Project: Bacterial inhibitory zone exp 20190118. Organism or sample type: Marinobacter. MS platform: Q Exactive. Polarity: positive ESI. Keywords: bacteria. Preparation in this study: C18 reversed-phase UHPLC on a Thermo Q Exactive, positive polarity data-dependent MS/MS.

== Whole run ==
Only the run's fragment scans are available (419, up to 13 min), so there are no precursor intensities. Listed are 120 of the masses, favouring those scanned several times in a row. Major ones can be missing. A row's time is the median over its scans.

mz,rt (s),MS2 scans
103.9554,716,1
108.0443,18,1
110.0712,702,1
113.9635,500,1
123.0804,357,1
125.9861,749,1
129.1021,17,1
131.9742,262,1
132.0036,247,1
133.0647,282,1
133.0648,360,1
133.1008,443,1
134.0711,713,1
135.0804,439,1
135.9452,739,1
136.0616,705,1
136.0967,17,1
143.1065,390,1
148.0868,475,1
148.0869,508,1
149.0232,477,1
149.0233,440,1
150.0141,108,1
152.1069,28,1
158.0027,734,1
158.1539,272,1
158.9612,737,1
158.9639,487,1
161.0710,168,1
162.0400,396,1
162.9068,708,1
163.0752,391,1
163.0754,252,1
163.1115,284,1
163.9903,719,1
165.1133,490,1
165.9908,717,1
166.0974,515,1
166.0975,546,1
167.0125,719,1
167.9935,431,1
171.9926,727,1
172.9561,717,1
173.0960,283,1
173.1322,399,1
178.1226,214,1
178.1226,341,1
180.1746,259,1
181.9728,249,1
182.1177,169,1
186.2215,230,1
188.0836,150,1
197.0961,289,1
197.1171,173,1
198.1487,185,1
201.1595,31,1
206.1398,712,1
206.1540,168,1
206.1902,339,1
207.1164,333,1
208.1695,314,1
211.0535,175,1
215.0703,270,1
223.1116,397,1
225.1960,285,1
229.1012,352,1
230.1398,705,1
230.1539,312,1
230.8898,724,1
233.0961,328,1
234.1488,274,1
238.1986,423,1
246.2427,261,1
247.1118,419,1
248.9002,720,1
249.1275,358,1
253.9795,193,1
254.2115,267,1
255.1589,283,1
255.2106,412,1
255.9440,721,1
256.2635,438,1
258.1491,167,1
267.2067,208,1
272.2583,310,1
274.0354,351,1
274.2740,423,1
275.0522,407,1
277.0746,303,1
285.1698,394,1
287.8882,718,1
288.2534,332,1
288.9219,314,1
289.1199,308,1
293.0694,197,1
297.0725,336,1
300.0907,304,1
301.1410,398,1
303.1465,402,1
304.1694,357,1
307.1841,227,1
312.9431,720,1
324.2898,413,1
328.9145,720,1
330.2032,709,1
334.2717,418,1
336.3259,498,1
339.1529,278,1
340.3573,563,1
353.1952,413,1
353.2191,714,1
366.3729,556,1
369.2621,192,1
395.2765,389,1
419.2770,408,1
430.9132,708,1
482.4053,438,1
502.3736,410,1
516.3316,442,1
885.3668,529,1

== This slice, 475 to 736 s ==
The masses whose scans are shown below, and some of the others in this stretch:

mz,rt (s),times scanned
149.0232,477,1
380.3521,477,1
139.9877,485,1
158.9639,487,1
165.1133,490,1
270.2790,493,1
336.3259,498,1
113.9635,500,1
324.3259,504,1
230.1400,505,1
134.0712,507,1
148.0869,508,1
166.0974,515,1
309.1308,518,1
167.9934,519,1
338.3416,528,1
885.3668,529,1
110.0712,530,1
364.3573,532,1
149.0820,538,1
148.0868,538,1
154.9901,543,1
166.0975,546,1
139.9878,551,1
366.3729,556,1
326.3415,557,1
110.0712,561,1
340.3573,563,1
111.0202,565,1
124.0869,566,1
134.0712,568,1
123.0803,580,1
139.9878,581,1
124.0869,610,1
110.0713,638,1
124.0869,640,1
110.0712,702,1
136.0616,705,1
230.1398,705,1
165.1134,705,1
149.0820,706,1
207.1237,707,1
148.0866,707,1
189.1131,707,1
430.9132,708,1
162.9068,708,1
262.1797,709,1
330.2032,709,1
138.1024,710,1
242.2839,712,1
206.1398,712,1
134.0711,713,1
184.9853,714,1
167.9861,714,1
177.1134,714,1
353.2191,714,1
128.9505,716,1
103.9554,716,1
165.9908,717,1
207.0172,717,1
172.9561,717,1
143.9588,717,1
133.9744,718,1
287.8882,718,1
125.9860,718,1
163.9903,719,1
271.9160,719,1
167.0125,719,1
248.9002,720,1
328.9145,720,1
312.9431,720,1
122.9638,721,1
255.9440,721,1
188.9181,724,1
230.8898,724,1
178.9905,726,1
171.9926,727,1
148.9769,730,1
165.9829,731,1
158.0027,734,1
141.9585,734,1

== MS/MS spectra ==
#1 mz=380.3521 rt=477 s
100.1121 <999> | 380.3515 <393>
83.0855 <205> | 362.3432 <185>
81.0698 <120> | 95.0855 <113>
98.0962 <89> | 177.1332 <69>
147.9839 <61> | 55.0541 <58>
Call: C24H46NO2+; most likely C24H45NO2 as [M+H]+. No structure assigned.
Peak formulas, by exact mass:
m/z 380.3515 precursor
m/z 100.1121 C6H14N+
m/z 98.0962 C6H12N+
m/z 95.0855 C7H11+
m/z 83.0855 C6H11+
m/z 81.0698 C6H9+
m/z 55.0541 C4H7+

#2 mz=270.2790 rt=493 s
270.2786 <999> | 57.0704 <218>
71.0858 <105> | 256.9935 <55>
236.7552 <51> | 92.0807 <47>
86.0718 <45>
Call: The ion is C17H36NO+.
Peak formulas, by exact mass:
m/z 270.2786 precursor
m/z 71.0858 C5H11+
m/z 57.0704 C4H9+

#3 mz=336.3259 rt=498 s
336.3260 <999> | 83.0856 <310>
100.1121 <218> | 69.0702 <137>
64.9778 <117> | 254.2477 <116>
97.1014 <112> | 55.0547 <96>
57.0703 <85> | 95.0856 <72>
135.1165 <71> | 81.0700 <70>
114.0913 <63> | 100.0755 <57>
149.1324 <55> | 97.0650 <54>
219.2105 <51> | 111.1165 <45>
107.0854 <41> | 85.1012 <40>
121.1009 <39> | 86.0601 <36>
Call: C22H42NO+; most likely C22H41NO as [M+H]+. No structure assigned.
Peak formulas, by exact mass:
m/z 336.3260 precursor
m/z 254.2477 C16H32NO+ (loss of C6H10)
m/z 219.2105 C16H27+
m/z 149.1324 C11H17+
m/z 135.1165 C10H15+
m/z 121.1009 C9H13+
m/z 114.0913 C6H12NO+
m/z 111.1165 C8H15+
m/z 107.0854 C8H11+
m/z 100.1121 C6H14N+
m/z 100.0755 C5H10NO+
m/z 97.1014 C7H13+
m/z 97.0650 C6H9O+
m/z 95.0856 C7H11+
m/z 86.0601 C4H8NO+
m/z 85.1012 C6H13+
m/z 83.0856 C6H11+
m/z 81.0700 C6H9+
m/z 69.0702 C5H9+
m/z 57.0703 C4H9+
m/z 55.0547 C4H7+

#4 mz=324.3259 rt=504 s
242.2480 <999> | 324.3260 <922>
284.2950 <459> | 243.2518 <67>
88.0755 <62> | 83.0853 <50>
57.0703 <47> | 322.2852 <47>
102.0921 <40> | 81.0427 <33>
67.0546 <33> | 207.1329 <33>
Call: C21H42NO+; most likely C21H41NO as [M+H]+. No structure assigned.
Peak formulas, by exact mass:
m/z 324.3260 precursor
m/z 284.2950 C18H38NO+ (loss of C3H4)
m/z 242.2480 C15H32NO+ (loss of C6H10)
m/z 88.0755 C4H10NO+
m/z 83.0853 C6H11+
m/z 57.0703 C4H9+
Ranked candidates for C21H41NO [M+H]+:
CCCCCCCCCCCCCCC(=O)NC1CCCCC1 (in silico), p=0.23
none of these, p=0.77

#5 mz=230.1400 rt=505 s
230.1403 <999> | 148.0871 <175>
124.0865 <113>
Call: The ion is C12H16N5+.
Peak formulas, by exact mass:
m/z 230.1403 precursor
m/z 148.0871 C8H10N3+ (loss of C4H6N2)
m/z 124.0865 C6H10N3+

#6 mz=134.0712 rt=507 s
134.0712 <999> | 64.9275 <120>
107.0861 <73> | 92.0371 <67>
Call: C7H8N3+; most likely C7H7N3 as [M+H]+. No structure assigned.

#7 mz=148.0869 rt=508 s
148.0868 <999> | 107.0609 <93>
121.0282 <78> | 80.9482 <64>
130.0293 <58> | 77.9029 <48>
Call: The ion is C8H10N3+. May be an in-source fragment.

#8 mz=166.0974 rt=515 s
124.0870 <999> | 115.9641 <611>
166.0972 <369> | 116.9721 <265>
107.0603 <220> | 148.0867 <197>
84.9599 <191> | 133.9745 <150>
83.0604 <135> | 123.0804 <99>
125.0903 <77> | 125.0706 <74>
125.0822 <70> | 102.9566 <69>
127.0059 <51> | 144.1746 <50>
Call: C8H12N3O+; most likely C8H11N3O as [M+H]+. No structure assigned.
Peak formulas, by exact mass:
m/z 166.0972 precursor
m/z 148.0867 C8H10N3+ (loss of H2O)
m/z 125.0706 C6H9N2O+ (loss of C2H3N)
m/z 124.0870 C6H10N3+ (loss of C2H2O)
m/z 107.0603 C6H7N2+ (loss of C2H5NO)
m/z 83.0604 C4H7N2+ (loss of C4H5NO)

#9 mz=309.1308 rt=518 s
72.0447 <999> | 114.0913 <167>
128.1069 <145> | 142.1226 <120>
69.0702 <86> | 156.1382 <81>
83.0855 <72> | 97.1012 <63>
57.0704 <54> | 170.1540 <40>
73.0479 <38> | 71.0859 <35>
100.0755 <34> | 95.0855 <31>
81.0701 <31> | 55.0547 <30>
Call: Best ion formula, uncertain: C14H22NaO6+. This spectrum alone may not be enough to confirm it. Some main peaks are unassigned, so the spectrum may be mixed.

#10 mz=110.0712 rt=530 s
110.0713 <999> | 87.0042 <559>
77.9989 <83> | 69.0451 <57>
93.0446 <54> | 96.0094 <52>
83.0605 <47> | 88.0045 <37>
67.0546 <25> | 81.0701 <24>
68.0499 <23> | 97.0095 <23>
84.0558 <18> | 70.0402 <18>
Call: C5H8N3+; most likely C5H7N3 as [M+H]+. No structure assigned.

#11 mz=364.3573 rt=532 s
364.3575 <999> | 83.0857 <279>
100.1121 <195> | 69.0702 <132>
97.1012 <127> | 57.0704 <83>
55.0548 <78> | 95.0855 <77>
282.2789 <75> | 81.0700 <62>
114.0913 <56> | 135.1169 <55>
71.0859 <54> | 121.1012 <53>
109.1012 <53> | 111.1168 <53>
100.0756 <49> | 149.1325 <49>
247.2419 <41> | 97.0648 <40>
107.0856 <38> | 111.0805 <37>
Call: C24H46NO+; most likely C24H45NO as [M+H]+. No structure assigned.
Peak formulas, by exact mass:
m/z 364.3575 precursor
m/z 282.2789 C18H36NO+ (loss of C6H10)
m/z 247.2419 C18H31+
m/z 149.1325 C11H17+
m/z 135.1169 C10H15+
m/z 121.1012 C9H13+
m/z 114.0913 C6H12NO+
m/z 111.1168 C8H15+
m/z 111.0805 C7H11O+
m/z 109.1012 C8H13+
m/z 107.0856 C8H11+
m/z 100.1121 C6H14N+
m/z 100.0756 C5H10NO+
m/z 97.1012 C7H13+
m/z 97.0648 C6H9O+
m/z 95.0855 C7H11+
m/z 83.0857 C6H11+
m/z 81.0700 C6H9+
m/z 71.0859 C5H11+
m/z 69.0702 C5H9+
m/z 57.0704 C4H9+
m/z 55.0548 C4H7+

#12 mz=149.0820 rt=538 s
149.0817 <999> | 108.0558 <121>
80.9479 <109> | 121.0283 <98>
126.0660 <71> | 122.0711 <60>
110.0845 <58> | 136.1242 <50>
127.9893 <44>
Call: Best ion formula, uncertain: C7H9N4+. This spectrum alone may not be enough to confirm it.

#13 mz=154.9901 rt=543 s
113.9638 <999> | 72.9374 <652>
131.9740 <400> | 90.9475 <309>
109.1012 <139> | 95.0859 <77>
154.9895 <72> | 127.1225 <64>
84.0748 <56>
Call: Reads as inorganic or metal-containing ion.

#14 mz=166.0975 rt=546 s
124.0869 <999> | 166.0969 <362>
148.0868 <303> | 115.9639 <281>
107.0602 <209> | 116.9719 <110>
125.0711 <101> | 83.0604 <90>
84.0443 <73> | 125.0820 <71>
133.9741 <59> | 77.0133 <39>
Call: C8H12N3O+; most likely C8H11N3O as [M+H]+. No structure assigned.
Peak formulas, by exact mass:
m/z 166.0969 precursor
m/z 148.0868 C8H10N3+ (loss of H2O)
m/z 125.0711 C6H9N2O+ (loss of C2H3N)
m/z 124.0869 C6H10N3+ (loss of C2H2O)
m/z 107.0602 C6H7N2+ (loss of C2H5NO)
m/z 84.0443 C4H6NO+ (loss of C4H6N2)
m/z 83.0604 C4H7N2+ (loss of C4H5NO)

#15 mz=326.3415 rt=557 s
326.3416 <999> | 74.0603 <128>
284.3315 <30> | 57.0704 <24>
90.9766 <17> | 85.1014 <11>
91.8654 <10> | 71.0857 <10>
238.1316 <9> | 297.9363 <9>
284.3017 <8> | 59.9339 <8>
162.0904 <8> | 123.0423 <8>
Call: C21H44NO+; most likely C21H43NO as [M+H]+. No structure assigned. Likely class: Carboxylic acids and derivatives.
Peak formulas, by exact mass:
m/z 326.3416 precursor
m/z 284.3315 C19H42N+ (loss of C2H2O)
m/z 85.1014 C6H13+
m/z 74.0603 C3H8NO+
m/z 71.0857 C5H11+
m/z 57.0704 C4H9+
Ranked candidates for C21H43NO [M+H]+:
N-methyl-N-octadecylacetamide, CCCCCCCCCCCCCCCCCCN(C)C(C)=O, p=0.48
none of these, p=0.52

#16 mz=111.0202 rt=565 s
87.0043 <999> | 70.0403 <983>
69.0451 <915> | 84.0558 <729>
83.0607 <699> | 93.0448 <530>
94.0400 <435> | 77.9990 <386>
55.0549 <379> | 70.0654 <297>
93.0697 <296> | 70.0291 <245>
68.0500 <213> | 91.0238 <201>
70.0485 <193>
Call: No annotation.

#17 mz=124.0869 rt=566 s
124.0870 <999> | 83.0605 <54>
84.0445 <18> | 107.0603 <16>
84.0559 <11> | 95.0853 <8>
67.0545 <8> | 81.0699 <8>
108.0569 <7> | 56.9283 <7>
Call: The ion is C6H10N3+.
Peak formulas, by exact mass:
m/z 124.0870 precursor
m/z 107.0603 C6H7N2+ (loss of NH3)
m/z 84.0559 C3H6N3+ (loss of C3H4)
m/z 83.0605 C4H7N2+ (loss of C2H3N)
m/z 67.0545 C5H7+ (loss of CH3N3)

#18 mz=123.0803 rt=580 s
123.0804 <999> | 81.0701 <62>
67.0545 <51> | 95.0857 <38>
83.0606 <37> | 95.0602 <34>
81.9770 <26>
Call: C8H11O+; most likely C8H10O as [M+H]+. No structure assigned. Likely class: Phenols.
Peak formulas, by exact mass:
m/z 123.0804 precursor
m/z 95.0857 C7H11+ (loss of CO)
m/z 81.0701 C6H9+ (loss of C2H2O)
m/z 67.0545 C5H7+ (loss of C3H4O)
Ranked candidates for C8H10O [M+H]+:
3,4-Xylenol, Cc1ccc(O)cc1C, p=0.08
2,6-Xylenol, Cc1cccc(C)c1O, p=0.06
4-Ethylphenol, CCc1ccc(O)cc1, p=0.05
2,4-dimethylphenol, Cc1ccc(O)c(C)c1, p=0.04
2,3-dimethylphenol, Cc1cccc(O)c1C, p=0.04
none of these, p=0.73

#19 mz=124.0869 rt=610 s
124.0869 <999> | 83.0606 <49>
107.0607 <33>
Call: The ion is C6H10N3+. This scan alone may not settle the call.
Peak formulas, by exact mass:
m/z 124.0869 precursor
m/z 107.0607 C6H7N2+ (loss of NH3)
m/z 83.0606 C4H7N2+ (loss of C2H3N)

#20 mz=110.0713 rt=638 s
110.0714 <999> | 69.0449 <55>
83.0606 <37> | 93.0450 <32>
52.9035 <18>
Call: The ion is C5H8N3+.
Peak formulas, by exact mass:
m/z 110.0714 precursor
m/z 93.0450 C5H5N2+ (loss of NH3)
m/z 83.0606 C4H7N2+ (loss of HCN)
m/z 69.0449 C3H5N2+ (loss of C2H3N)

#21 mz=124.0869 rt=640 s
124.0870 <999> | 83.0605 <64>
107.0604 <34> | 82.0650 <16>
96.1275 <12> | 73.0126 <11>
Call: The ion is C6H10N3+.
Peak formulas, by exact mass:
m/z 124.0870 precursor
m/z 107.0604 C6H7N2+ (loss of NH3)
m/z 83.0605 C4H7N2+ (loss of C2H3N)
m/z 82.0650 C5H8N+ (loss of CH2N2)

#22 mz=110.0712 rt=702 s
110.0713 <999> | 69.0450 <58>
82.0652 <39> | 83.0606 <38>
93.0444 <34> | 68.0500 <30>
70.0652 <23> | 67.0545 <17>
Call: The ion is C5H8N3+.
Peak formulas, by exact mass:
m/z 110.0713 precursor
m/z 93.0444 C5H5N2+ (loss of NH3)
m/z 83.0606 C4H7N2+ (loss of HCN)
m/z 70.0652 C4H8N+ (loss of CN2)
m/z 69.0450 C3H5N2+ (loss of C2H3N)
m/z 68.0500 C4H6N+ (loss of CH2N2)

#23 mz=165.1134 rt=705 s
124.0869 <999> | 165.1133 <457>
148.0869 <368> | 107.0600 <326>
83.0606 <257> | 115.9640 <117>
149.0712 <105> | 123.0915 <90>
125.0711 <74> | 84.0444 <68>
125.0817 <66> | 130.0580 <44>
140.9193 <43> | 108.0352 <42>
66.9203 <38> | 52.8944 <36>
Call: The ion is C8H13N4+.
Peak formulas, by exact mass:
m/z 165.1133 precursor
m/z 148.0869 C8H10N3+ (loss of NH3)
m/z 125.0817 C5H9N4+ (loss of C3H4)
m/z 124.0869 C6H10N3+ (loss of C2H3N)
m/z 123.0915 C7H11N2+ (loss of CH2N2)
m/z 107.0600 C6H7N2+ (loss of C2H6N2)
m/z 83.0606 C4H7N2+ (loss of C4H6N2)

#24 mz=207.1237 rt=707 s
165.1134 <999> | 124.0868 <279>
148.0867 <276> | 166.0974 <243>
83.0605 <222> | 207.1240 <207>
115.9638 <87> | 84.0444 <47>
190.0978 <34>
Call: The ion is C10H15N4O+.
Peak formulas, by exact mass:
m/z 207.1240 precursor
m/z 166.0974 C8H12N3O+ (loss of C2H3N)
m/z 165.1134 C8H13N4+ (loss of C2H2O)
m/z 148.0867 C8H10N3+ (loss of C2H5NO)
m/z 124.0868 C6H10N3+ (loss of C4H5NO)
m/z 84.0444 C4H6NO+
m/z 83.0605 C4H7N2+

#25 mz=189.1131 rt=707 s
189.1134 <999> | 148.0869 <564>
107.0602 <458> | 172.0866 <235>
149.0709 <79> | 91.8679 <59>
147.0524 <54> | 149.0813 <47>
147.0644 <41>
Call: The ion is C10H13N4+.
Peak formulas, by exact mass:
m/z 189.1134 precursor
m/z 172.0866 C10H10N3+ (loss of NH3)
m/z 149.0813 C7H9N4+ (loss of C3H4)
m/z 148.0869 C8H10N3+ (loss of C2H3N)
m/z 107.0602 C6H7N2+ (loss of C4H6N2)

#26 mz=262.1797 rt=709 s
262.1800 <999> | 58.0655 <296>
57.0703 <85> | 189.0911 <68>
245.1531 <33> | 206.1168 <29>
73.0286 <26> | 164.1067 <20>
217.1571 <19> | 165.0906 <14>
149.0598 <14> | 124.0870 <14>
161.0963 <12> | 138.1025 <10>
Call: The ion is C16H24NO2+.
Peak formulas, by exact mass:
m/z 262.1800 precursor
m/z 245.1531 C16H21O2+ (loss of NH3)
m/z 206.1168 C12H16NO2+ (loss of C4H8)
m/z 189.0911 C12H13O2+ (loss of C4H11N)
m/z 165.0906 C10H13O2+ (loss of C6H11N)
m/z 164.1067 C10H14NO+ (loss of C6H10O)
m/z 161.0963 C11H13O+
m/z 149.0598 C9H9O2+
m/z 73.0286 C3H5O2+
m/z 58.0655 C3H8N+
m/z 57.0703 C4H9+

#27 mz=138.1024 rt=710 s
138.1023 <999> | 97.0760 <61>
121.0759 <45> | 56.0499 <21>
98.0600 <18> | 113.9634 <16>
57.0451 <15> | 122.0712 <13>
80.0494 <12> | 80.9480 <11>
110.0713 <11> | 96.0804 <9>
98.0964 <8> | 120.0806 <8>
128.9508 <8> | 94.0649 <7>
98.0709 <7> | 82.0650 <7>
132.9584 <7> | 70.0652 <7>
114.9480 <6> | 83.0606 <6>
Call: The ion is C7H12N3+.
Peak formulas, by exact mass:
m/z 138.1023 precursor
m/z 122.0712 C6H8N3+ (loss of CH4)
m/z 121.0759 C7H9N2+ (loss of NH3)
m/z 110.0713 C5H8N3+ (loss of C2H4)
m/z 98.0964 C6H12N+ (loss of CN2)
m/z 98.0709 C4H8N3+ (loss of C3H4)
m/z 97.0760 C5H9N2+ (loss of C2H3N)
m/z 96.0804 C6H10N+ (loss of CH2N2)
m/z 94.0649 C6H8N+ (loss of CH4N2)
m/z 83.0606 C4H7N2+ (loss of C3H5N)
m/z 82.0650 C5H8N+ (loss of C2H4N2)
m/z 80.0494 C5H6N+ (loss of C2H6N2)
m/z 70.0652 C4H8N+ (loss of C3H4N2)
m/z 57.0451 C2H5N2+ (loss of C5H7N)
m/z 56.0499 C3H6N+ (loss of C4H6N2)

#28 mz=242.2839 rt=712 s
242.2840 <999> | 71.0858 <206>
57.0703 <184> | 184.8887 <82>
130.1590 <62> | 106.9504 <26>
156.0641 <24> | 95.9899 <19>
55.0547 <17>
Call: The ion is C16H36N+. Likely class: Organonitrogen compounds.
Peak formulas, by exact mass:
m/z 242.2840 precursor
m/z 130.1590 C8H20N+
m/z 71.0858 C5H11+
m/z 57.0703 C4H9+
m/z 55.0547 C4H7+

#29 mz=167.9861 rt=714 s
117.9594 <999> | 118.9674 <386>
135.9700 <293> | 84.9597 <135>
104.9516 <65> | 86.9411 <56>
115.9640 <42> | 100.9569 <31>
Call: Reads as inorganic or metal-containing ion.

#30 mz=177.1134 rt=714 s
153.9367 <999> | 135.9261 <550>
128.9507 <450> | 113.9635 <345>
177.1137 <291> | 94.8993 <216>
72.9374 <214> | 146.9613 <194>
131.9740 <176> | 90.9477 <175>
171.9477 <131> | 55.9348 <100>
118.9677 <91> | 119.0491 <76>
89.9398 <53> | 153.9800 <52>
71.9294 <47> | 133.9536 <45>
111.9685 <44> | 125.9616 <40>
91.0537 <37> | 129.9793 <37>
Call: Reads as inorganic or metal-containing ion.

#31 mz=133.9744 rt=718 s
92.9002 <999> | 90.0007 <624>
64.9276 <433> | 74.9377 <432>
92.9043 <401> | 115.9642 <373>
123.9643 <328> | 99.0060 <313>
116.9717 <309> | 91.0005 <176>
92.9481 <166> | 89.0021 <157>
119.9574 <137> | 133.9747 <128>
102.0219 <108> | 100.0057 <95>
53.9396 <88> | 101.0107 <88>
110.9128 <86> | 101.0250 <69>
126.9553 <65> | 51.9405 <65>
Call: Reads as inorganic or metal-containing ion.

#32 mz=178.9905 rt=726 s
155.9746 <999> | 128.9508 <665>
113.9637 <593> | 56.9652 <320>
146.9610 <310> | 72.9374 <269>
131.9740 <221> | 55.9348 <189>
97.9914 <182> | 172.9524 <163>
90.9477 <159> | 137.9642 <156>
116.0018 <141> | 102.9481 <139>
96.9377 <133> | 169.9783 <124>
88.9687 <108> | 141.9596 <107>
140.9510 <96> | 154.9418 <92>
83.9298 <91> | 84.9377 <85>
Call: Reads as inorganic or metal-containing ion.

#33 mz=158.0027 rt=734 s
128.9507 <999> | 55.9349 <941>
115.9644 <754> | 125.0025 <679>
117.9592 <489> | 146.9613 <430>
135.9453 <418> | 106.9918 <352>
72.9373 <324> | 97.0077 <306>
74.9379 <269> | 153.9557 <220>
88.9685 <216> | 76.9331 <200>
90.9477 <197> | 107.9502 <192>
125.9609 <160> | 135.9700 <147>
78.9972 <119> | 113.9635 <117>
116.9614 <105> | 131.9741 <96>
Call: Reads as inorganic or metal-containing ion.

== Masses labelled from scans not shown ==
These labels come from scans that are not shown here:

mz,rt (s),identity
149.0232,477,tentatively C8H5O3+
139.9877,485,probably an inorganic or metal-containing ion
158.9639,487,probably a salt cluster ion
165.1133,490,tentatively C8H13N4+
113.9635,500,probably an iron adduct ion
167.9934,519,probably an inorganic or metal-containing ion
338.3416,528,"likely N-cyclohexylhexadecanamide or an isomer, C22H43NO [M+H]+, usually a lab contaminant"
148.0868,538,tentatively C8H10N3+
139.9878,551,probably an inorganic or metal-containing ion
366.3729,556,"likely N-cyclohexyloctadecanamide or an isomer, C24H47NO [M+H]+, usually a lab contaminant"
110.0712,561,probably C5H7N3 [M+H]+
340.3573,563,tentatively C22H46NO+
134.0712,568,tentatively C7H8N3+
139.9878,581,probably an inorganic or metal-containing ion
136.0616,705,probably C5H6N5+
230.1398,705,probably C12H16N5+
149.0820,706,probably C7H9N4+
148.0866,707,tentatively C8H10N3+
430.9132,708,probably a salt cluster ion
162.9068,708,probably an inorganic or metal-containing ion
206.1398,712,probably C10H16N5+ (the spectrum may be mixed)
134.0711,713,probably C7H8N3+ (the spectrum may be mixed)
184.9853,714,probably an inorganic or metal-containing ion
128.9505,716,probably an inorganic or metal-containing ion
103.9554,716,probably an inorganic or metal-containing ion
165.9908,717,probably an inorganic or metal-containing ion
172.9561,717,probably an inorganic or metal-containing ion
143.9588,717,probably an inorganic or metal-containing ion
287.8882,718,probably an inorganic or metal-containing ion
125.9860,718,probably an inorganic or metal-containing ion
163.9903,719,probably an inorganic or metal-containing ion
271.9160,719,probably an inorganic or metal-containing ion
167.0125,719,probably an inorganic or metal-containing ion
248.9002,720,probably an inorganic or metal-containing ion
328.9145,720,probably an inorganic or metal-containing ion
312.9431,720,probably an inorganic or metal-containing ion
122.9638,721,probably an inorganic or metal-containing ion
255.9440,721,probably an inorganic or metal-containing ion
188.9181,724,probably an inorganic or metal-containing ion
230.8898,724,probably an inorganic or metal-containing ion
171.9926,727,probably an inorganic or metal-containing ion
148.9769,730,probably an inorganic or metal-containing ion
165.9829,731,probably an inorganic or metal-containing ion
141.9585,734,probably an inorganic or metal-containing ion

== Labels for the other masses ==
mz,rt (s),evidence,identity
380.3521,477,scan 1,probably C24H45NO2 [M+H]+
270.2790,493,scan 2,C17H36NO+
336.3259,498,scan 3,probably C22H41NO [M+H]+
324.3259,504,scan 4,probably C21H41NO [M+H]+
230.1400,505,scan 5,C12H16N5+
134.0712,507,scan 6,probably C7H7N3 [M+H]+
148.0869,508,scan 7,probably C8H10N3+
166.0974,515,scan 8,probably C8H11N3O [M+H]+
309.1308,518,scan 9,tentatively C14H22NaO6+ (the spectrum may be mixed)
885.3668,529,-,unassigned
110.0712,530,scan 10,probably C5H7N3 [M+H]+
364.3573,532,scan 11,probably C24H45NO [M+H]+
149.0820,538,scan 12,tentatively C7H9N4+
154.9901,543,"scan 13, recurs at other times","probably an inorganic or metal-containing ion (perhaps background, or a peak's tail)"
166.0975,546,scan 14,probably C8H11N3O [M+H]+
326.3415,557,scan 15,probably C21H43NO [M+H]+
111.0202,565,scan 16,unassigned
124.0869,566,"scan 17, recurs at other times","C6H10N3+ (perhaps background, or a peak's tail)"
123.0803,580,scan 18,probably C8H10O [M+H]+
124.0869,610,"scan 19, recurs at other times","probably C6H10N3+ (perhaps background, or a peak's tail)"
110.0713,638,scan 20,C5H8N3+
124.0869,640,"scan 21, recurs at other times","C6H10N3+ (perhaps background, or a peak's tail)"
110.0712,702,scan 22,C5H8N3+
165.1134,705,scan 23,C8H13N4+
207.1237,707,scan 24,C10H15N4O+
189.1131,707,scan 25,C10H13N4+
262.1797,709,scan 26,C16H24NO2+
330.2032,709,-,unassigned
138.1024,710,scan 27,C7H12N3+
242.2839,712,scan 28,C16H36N+
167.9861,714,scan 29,probably an inorganic or metal-containing ion
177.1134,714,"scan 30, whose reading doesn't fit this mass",unassigned
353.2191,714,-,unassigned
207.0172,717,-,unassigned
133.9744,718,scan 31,probably an inorganic or metal-containing ion
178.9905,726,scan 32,probably an inorganic or metal-containing ion
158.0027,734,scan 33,probably an inorganic or metal-containing ion